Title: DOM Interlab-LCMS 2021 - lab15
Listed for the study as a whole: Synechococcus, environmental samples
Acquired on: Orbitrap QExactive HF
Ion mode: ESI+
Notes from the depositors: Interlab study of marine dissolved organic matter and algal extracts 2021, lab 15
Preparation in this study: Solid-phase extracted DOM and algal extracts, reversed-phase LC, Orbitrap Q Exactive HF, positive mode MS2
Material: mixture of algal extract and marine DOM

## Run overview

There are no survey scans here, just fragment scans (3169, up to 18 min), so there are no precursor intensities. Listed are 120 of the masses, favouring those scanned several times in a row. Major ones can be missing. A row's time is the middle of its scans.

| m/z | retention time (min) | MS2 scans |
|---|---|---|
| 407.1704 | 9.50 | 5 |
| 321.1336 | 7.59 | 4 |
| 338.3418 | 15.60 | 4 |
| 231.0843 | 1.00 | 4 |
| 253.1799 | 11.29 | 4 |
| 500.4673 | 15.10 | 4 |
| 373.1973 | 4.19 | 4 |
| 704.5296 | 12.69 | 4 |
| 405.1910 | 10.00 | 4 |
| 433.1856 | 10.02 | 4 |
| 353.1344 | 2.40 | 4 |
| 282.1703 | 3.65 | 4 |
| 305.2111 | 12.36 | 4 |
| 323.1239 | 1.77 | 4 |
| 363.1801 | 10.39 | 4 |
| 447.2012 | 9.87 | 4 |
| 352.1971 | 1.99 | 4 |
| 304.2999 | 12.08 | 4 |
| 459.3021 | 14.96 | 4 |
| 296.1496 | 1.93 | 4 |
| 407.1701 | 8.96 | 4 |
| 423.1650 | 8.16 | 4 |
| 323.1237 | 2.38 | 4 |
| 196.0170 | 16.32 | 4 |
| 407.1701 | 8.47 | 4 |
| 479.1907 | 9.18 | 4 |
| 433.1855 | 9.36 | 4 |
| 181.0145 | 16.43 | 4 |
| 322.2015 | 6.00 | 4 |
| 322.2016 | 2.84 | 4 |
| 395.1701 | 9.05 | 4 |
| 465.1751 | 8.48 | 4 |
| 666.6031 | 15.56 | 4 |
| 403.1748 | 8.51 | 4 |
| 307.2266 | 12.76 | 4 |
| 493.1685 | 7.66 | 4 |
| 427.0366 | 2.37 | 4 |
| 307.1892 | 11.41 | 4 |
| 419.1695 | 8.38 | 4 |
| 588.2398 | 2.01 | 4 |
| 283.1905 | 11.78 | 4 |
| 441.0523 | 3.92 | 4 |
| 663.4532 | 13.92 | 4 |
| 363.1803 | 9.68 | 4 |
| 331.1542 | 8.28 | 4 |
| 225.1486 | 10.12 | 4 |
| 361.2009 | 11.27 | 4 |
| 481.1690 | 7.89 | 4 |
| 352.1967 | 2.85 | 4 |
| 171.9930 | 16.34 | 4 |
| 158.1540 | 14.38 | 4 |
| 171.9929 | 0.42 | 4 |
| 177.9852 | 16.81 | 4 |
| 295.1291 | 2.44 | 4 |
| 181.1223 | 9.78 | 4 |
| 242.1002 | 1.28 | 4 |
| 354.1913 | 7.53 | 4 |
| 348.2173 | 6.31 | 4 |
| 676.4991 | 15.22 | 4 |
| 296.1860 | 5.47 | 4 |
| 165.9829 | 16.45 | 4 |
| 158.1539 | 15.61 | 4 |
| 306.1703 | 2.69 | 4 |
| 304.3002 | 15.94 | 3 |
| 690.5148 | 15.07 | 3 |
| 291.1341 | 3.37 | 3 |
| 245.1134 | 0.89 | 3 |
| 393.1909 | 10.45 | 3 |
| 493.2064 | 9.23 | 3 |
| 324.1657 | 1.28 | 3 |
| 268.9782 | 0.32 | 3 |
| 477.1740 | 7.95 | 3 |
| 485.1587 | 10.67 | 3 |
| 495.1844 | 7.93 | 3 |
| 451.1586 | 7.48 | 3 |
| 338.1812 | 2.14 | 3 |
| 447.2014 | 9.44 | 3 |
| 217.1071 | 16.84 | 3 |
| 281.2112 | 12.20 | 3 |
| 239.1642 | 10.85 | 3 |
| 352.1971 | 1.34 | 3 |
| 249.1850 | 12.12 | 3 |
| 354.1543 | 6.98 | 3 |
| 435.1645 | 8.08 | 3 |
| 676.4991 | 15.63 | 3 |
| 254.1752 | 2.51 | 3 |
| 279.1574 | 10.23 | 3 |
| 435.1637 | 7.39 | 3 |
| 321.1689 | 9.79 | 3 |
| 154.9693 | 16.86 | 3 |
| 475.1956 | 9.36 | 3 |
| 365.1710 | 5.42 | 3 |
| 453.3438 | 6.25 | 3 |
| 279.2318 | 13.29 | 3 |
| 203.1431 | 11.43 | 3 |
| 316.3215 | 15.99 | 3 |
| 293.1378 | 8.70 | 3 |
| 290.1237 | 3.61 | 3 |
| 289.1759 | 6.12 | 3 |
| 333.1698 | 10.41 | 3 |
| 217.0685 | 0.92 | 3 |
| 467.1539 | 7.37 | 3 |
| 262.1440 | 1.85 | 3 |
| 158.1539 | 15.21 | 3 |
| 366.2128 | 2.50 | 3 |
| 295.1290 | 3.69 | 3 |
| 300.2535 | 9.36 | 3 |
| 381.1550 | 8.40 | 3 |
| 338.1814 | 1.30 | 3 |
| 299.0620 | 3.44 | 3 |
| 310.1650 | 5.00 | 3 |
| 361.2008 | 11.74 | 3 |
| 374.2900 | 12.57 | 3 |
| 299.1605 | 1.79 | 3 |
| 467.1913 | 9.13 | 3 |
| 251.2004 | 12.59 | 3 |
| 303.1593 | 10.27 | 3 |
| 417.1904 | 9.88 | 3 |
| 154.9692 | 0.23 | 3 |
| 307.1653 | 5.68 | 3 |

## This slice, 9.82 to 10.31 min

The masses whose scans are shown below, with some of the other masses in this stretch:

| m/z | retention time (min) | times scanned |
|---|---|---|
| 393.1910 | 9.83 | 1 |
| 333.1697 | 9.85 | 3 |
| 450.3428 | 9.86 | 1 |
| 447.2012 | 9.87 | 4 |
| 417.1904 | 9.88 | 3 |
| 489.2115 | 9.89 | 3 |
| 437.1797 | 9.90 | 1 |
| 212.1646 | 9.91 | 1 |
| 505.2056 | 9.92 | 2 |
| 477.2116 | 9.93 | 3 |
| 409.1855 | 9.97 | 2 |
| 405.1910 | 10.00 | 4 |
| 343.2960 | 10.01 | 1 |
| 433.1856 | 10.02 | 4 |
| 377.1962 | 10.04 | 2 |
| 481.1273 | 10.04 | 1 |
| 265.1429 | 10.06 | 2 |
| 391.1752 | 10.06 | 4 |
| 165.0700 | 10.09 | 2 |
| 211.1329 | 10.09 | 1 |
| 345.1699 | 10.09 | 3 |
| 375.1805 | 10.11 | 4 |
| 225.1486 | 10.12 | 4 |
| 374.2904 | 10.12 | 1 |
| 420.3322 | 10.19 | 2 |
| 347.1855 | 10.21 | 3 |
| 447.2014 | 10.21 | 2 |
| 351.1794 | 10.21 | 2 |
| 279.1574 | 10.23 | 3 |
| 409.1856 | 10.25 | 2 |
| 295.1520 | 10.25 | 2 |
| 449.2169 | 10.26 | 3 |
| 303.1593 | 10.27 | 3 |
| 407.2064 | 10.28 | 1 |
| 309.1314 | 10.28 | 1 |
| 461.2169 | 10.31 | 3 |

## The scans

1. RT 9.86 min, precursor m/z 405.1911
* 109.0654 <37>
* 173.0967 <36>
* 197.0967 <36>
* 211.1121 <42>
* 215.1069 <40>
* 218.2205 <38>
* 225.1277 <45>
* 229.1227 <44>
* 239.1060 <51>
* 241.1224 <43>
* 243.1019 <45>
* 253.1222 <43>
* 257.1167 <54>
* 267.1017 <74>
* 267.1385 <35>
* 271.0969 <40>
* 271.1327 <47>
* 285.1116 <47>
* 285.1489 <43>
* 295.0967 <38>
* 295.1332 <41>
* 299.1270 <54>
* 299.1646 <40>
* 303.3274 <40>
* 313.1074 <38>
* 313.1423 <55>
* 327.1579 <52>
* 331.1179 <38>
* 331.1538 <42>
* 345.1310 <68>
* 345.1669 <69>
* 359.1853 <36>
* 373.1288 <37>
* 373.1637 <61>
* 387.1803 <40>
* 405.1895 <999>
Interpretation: Precursor loses C6H12O6 to 225.1277. C22H29O7+; most likely C22H28O7 as [M+H]+. No structure assigned.

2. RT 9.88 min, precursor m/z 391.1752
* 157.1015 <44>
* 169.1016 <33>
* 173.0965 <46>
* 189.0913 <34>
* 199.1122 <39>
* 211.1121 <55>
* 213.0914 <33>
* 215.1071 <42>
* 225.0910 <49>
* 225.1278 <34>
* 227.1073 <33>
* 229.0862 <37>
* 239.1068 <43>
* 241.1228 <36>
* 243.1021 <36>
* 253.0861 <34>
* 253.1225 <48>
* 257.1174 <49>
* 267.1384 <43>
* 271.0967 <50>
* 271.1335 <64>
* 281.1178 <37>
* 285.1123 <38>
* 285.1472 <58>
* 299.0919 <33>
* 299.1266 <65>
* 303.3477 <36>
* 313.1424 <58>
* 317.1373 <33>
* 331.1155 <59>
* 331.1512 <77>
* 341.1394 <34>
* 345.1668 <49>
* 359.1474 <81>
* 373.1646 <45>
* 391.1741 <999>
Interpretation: Precursor loses H2O to 373.1646, C6H12O6 to 211.1121. Fragment formulas: 271.1335 C17H19O3+, 271.0967 C16H15O4+, 211.1121 C15H15O+. C21H27O7+; most likely C21H26O7 as [M+H]+. No structure assigned.

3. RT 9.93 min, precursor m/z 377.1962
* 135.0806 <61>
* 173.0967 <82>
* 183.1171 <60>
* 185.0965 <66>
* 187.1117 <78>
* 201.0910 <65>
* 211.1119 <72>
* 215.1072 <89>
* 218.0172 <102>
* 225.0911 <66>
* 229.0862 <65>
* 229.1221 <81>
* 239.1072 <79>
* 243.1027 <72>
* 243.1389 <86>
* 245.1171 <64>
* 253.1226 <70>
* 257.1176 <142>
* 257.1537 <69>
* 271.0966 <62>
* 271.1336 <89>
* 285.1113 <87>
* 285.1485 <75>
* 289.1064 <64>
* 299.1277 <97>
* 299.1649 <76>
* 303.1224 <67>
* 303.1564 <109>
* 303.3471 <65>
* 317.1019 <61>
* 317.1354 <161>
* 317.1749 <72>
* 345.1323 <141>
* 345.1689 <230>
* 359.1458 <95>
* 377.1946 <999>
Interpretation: Precursor loses C2H4O2 to 317.1749. Fragments: 299.1277 C18H19O4+, 257.1176 C16H17O3+. C21H29O6+; most likely C21H28O6 as [M+H]+. No structure assigned.

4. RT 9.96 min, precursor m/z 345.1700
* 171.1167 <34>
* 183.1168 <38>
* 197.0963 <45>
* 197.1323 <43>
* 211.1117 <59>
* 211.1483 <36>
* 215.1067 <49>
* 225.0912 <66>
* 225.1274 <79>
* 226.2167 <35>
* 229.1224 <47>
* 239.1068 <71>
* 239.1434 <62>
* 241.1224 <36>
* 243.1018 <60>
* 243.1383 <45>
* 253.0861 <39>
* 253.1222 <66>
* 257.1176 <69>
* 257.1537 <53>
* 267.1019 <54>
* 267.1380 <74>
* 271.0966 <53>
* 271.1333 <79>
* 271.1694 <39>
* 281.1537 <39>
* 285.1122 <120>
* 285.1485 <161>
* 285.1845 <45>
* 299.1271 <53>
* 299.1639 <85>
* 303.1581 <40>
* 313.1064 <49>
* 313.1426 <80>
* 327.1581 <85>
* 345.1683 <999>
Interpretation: Precursor loses C2H4O2 to 285.1485, CH2O2 + H2O to 281.1537, C2H2O3 to 271.1694, C6H10O5 to 183.1168.

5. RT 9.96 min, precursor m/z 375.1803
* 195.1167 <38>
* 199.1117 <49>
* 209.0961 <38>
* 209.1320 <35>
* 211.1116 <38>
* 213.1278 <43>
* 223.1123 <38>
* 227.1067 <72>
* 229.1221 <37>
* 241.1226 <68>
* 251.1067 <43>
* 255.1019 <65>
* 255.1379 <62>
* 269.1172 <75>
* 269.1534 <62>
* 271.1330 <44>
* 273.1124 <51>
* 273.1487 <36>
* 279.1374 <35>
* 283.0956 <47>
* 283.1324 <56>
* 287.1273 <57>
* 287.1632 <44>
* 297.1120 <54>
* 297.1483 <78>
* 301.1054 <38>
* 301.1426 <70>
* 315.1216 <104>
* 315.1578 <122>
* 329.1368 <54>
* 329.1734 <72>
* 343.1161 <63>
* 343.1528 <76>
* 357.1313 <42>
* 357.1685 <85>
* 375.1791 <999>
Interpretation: Precursor loses C6H10O4 to 229.1221, C6H10O5 to 213.1278, C6H12O6 to 195.1167. C21H27O6+; most likely C21H26O6 as [M+H]+. No structure assigned.

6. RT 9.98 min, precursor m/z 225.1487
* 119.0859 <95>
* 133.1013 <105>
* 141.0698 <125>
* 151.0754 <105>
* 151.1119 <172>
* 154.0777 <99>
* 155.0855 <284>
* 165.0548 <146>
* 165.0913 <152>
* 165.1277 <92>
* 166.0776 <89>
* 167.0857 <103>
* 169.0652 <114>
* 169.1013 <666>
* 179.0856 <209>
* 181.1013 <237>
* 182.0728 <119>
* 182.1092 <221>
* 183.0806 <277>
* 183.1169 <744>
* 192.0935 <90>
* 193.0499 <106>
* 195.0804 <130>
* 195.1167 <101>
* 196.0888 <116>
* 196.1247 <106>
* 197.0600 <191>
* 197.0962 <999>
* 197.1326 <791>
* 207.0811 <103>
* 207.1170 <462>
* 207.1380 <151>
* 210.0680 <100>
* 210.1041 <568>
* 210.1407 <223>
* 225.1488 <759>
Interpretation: Precursor loses H2O to 207.1380. Fragment formulas: 207.1380 C13H19O2+, 165.0913 C10H13O2+, 155.0855 C12H11+, 151.1119 C10H15O+. C13H21O3+; most likely C13H20O3 as [M+H]+. No structure assigned.

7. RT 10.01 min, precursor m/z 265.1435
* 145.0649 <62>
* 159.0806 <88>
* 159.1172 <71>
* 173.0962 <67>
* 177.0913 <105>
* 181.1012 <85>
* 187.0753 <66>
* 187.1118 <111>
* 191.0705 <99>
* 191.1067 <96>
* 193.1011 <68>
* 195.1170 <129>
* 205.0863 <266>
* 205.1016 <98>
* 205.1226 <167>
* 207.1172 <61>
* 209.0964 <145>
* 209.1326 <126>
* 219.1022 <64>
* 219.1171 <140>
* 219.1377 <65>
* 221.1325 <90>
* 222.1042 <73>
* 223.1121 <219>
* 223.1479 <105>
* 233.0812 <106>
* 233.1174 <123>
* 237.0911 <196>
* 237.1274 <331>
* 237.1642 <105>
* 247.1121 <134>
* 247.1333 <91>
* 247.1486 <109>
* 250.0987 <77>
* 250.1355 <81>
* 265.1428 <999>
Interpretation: Precursor loses H2O to 247.1333, CH4O to 233.1174, CH2O2 to 219.1377, C2H4O2 to 205.1226. Fragment formulas: 233.1174 C14H17O3+, 205.1226 C13H17O2+, 205.0863 C12H13O3+. Best ion formula, uncertain: C15H21O4+.

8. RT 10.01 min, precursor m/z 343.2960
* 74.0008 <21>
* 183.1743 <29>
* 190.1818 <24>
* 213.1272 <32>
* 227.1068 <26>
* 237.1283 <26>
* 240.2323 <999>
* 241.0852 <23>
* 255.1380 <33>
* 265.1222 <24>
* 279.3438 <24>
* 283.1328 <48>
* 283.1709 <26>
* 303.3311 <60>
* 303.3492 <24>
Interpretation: The ion is C19H39N2O3+. Likely class: Carboxylic acids and derivatives.

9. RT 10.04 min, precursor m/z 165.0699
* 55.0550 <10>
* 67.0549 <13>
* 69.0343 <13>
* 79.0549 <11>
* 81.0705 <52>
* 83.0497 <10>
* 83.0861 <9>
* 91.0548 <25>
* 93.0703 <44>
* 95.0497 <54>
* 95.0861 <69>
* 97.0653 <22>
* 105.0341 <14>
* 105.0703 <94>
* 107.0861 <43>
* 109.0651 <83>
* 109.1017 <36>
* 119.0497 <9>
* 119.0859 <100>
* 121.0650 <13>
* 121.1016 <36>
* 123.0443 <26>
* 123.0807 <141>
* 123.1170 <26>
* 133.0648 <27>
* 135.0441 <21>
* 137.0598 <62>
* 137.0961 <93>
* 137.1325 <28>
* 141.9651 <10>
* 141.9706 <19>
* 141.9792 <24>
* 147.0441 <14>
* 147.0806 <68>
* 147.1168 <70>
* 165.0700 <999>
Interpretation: Low-mass fragments fit 91.0548 C7H7+, 83.0861 C6H11+. Commonly read as 91.0548 (benzyl or tropylium), though other structures fit.

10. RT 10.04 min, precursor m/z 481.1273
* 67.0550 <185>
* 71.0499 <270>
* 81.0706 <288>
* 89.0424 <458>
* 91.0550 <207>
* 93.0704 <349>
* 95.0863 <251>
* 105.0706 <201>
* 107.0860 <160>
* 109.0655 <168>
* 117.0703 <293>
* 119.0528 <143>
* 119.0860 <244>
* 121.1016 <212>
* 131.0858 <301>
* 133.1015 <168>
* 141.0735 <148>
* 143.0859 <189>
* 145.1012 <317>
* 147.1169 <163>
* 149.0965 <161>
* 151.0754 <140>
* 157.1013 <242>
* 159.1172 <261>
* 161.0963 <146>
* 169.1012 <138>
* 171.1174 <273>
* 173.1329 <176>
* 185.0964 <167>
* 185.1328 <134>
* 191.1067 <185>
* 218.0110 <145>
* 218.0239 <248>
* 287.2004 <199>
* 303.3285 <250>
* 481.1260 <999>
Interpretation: Low-mass fragments fit 171.1174 C13H15+, 145.1012 C11H13+, 131.0858 C10H11+, 117.0703 C9H9+, 93.0704 C7H9+. Tentative formulas, best first: C21H25N2O9S+ 0.41.

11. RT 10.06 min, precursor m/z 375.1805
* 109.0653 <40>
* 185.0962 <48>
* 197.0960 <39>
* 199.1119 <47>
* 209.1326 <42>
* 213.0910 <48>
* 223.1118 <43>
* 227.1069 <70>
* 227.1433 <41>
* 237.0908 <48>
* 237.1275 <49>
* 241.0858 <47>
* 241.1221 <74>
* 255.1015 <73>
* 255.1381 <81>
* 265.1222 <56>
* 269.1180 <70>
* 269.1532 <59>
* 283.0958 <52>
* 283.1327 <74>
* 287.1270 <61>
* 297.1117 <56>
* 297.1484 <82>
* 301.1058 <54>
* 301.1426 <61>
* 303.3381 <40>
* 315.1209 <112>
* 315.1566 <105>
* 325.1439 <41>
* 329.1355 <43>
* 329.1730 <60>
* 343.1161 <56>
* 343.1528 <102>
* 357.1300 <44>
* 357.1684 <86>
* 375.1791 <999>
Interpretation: The ion is C21H27O6+. A better scan would help confirm this.

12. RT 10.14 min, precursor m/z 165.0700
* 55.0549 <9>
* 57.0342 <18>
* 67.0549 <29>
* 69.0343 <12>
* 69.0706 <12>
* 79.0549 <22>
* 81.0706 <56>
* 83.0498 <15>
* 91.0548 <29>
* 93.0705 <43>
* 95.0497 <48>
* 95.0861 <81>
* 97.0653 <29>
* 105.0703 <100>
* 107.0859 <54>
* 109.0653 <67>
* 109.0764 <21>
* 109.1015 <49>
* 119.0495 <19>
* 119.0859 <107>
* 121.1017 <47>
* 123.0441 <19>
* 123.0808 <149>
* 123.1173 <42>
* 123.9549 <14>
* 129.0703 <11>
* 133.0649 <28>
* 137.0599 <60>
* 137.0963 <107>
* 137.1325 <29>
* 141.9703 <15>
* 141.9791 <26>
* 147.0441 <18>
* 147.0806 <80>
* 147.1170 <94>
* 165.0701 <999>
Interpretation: Low-mass fragments fit 91.0548 C7H7+. Commonly read as 91.0548 (benzyl or tropylium), though other structures fit.

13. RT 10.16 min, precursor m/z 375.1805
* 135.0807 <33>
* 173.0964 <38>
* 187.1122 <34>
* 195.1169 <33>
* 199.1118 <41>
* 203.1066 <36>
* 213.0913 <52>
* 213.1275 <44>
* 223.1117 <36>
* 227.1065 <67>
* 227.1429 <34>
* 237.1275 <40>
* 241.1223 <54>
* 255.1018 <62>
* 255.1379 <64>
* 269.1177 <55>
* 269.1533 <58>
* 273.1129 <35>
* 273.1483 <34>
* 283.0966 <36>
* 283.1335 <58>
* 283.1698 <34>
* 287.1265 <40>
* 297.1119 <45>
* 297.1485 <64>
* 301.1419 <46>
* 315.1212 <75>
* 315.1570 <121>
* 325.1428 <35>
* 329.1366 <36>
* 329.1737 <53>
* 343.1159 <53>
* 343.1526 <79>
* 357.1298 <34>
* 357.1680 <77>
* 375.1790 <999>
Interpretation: Precursor loses C6H10O5 to 213.1275, C6H12O6 to 195.1169. Fragments: 297.1485 C19H21O3+, 283.1335 C18H19O3+, 269.1177 C17H17O3+, 255.1379 C17H19O2+, 255.1018 C16H15O3+, 227.1065 C15H15O2+. C21H27O6+; most likely C21H26O6 as [M+H]+. No structure assigned.

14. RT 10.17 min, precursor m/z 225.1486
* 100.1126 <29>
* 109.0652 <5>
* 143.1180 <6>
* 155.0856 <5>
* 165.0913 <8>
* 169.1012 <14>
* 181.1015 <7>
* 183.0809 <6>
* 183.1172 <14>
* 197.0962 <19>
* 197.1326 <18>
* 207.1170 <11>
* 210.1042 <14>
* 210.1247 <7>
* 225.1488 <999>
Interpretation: Best ion formula, uncertain: C13H21O3+. A better scan would help confirm this.

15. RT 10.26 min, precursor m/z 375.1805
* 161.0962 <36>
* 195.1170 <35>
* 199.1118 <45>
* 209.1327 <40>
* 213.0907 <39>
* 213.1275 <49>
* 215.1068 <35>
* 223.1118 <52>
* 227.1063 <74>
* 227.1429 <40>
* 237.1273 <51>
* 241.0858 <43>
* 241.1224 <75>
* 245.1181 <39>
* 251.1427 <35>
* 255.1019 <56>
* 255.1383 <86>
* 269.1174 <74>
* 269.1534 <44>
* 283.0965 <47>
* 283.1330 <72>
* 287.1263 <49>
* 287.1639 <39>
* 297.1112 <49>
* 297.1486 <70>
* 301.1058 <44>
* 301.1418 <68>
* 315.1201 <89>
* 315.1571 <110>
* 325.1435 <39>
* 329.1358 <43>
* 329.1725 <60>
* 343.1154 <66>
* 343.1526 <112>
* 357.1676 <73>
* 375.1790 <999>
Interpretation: Precursor loses C6H10O5 to 213.1275, C6H12O6 to 195.1170. Best ion formula, uncertain: C21H27O6+. Another ion of the same compound would help confirm this.

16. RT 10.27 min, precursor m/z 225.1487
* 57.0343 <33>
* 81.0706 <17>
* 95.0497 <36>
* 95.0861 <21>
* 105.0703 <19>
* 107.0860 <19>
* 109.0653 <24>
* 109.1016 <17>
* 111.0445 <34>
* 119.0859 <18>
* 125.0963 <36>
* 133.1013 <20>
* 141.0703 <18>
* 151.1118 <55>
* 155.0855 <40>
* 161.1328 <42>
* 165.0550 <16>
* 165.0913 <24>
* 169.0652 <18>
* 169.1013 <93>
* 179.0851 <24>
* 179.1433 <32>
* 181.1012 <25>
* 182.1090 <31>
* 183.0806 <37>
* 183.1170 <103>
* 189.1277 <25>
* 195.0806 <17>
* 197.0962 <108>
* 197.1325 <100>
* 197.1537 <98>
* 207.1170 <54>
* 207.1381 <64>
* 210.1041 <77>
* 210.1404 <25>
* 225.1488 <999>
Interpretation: Precursor loses H2O to 207.1381, CO to 197.1537, CH2O2 to 179.1433, CH2O2 + H2O to 161.1328. Fragment formulas: 207.1381 C13H19O2+, 197.1537 C12H21O2+. C13H21O3+; most likely C13H20O3 as [M+H]+. No structure assigned.

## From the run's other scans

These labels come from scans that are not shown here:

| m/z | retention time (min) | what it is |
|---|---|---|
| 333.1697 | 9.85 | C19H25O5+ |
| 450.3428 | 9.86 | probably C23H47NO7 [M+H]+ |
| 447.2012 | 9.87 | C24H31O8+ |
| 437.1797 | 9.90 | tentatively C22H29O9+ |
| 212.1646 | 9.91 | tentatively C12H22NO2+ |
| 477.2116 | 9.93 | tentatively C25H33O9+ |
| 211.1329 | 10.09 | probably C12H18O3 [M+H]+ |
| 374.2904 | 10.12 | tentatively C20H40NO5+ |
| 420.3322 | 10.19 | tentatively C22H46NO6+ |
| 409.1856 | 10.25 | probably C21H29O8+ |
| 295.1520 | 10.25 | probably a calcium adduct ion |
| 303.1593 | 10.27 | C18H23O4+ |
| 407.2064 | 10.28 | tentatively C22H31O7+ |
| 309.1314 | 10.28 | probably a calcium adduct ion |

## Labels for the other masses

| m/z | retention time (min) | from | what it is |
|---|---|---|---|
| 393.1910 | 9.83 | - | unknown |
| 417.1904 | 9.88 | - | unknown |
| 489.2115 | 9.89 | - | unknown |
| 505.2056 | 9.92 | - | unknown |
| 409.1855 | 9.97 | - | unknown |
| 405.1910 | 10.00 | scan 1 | probably C22H28O7 [M+H]+ |
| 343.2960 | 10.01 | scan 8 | C19H39N2O3+ |
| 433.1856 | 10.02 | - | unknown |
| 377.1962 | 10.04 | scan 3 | probably C21H28O6 [M+H]+ |
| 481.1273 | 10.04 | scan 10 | unknown |
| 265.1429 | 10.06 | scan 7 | tentatively C15H21O4+ |
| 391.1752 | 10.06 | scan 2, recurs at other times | probably C21H26O7 [M+H]+ (perhaps background, or a peak's tail) |
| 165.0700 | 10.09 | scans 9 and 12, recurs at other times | unknown (perhaps background, or a peak's tail) |
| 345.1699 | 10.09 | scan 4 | unknown |
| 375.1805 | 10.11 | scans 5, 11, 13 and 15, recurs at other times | probably C21H26O6 [M+H]+ (perhaps background, or a peak's tail) |
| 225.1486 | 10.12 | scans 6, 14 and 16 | probably C13H20O3 [M+H]+ |
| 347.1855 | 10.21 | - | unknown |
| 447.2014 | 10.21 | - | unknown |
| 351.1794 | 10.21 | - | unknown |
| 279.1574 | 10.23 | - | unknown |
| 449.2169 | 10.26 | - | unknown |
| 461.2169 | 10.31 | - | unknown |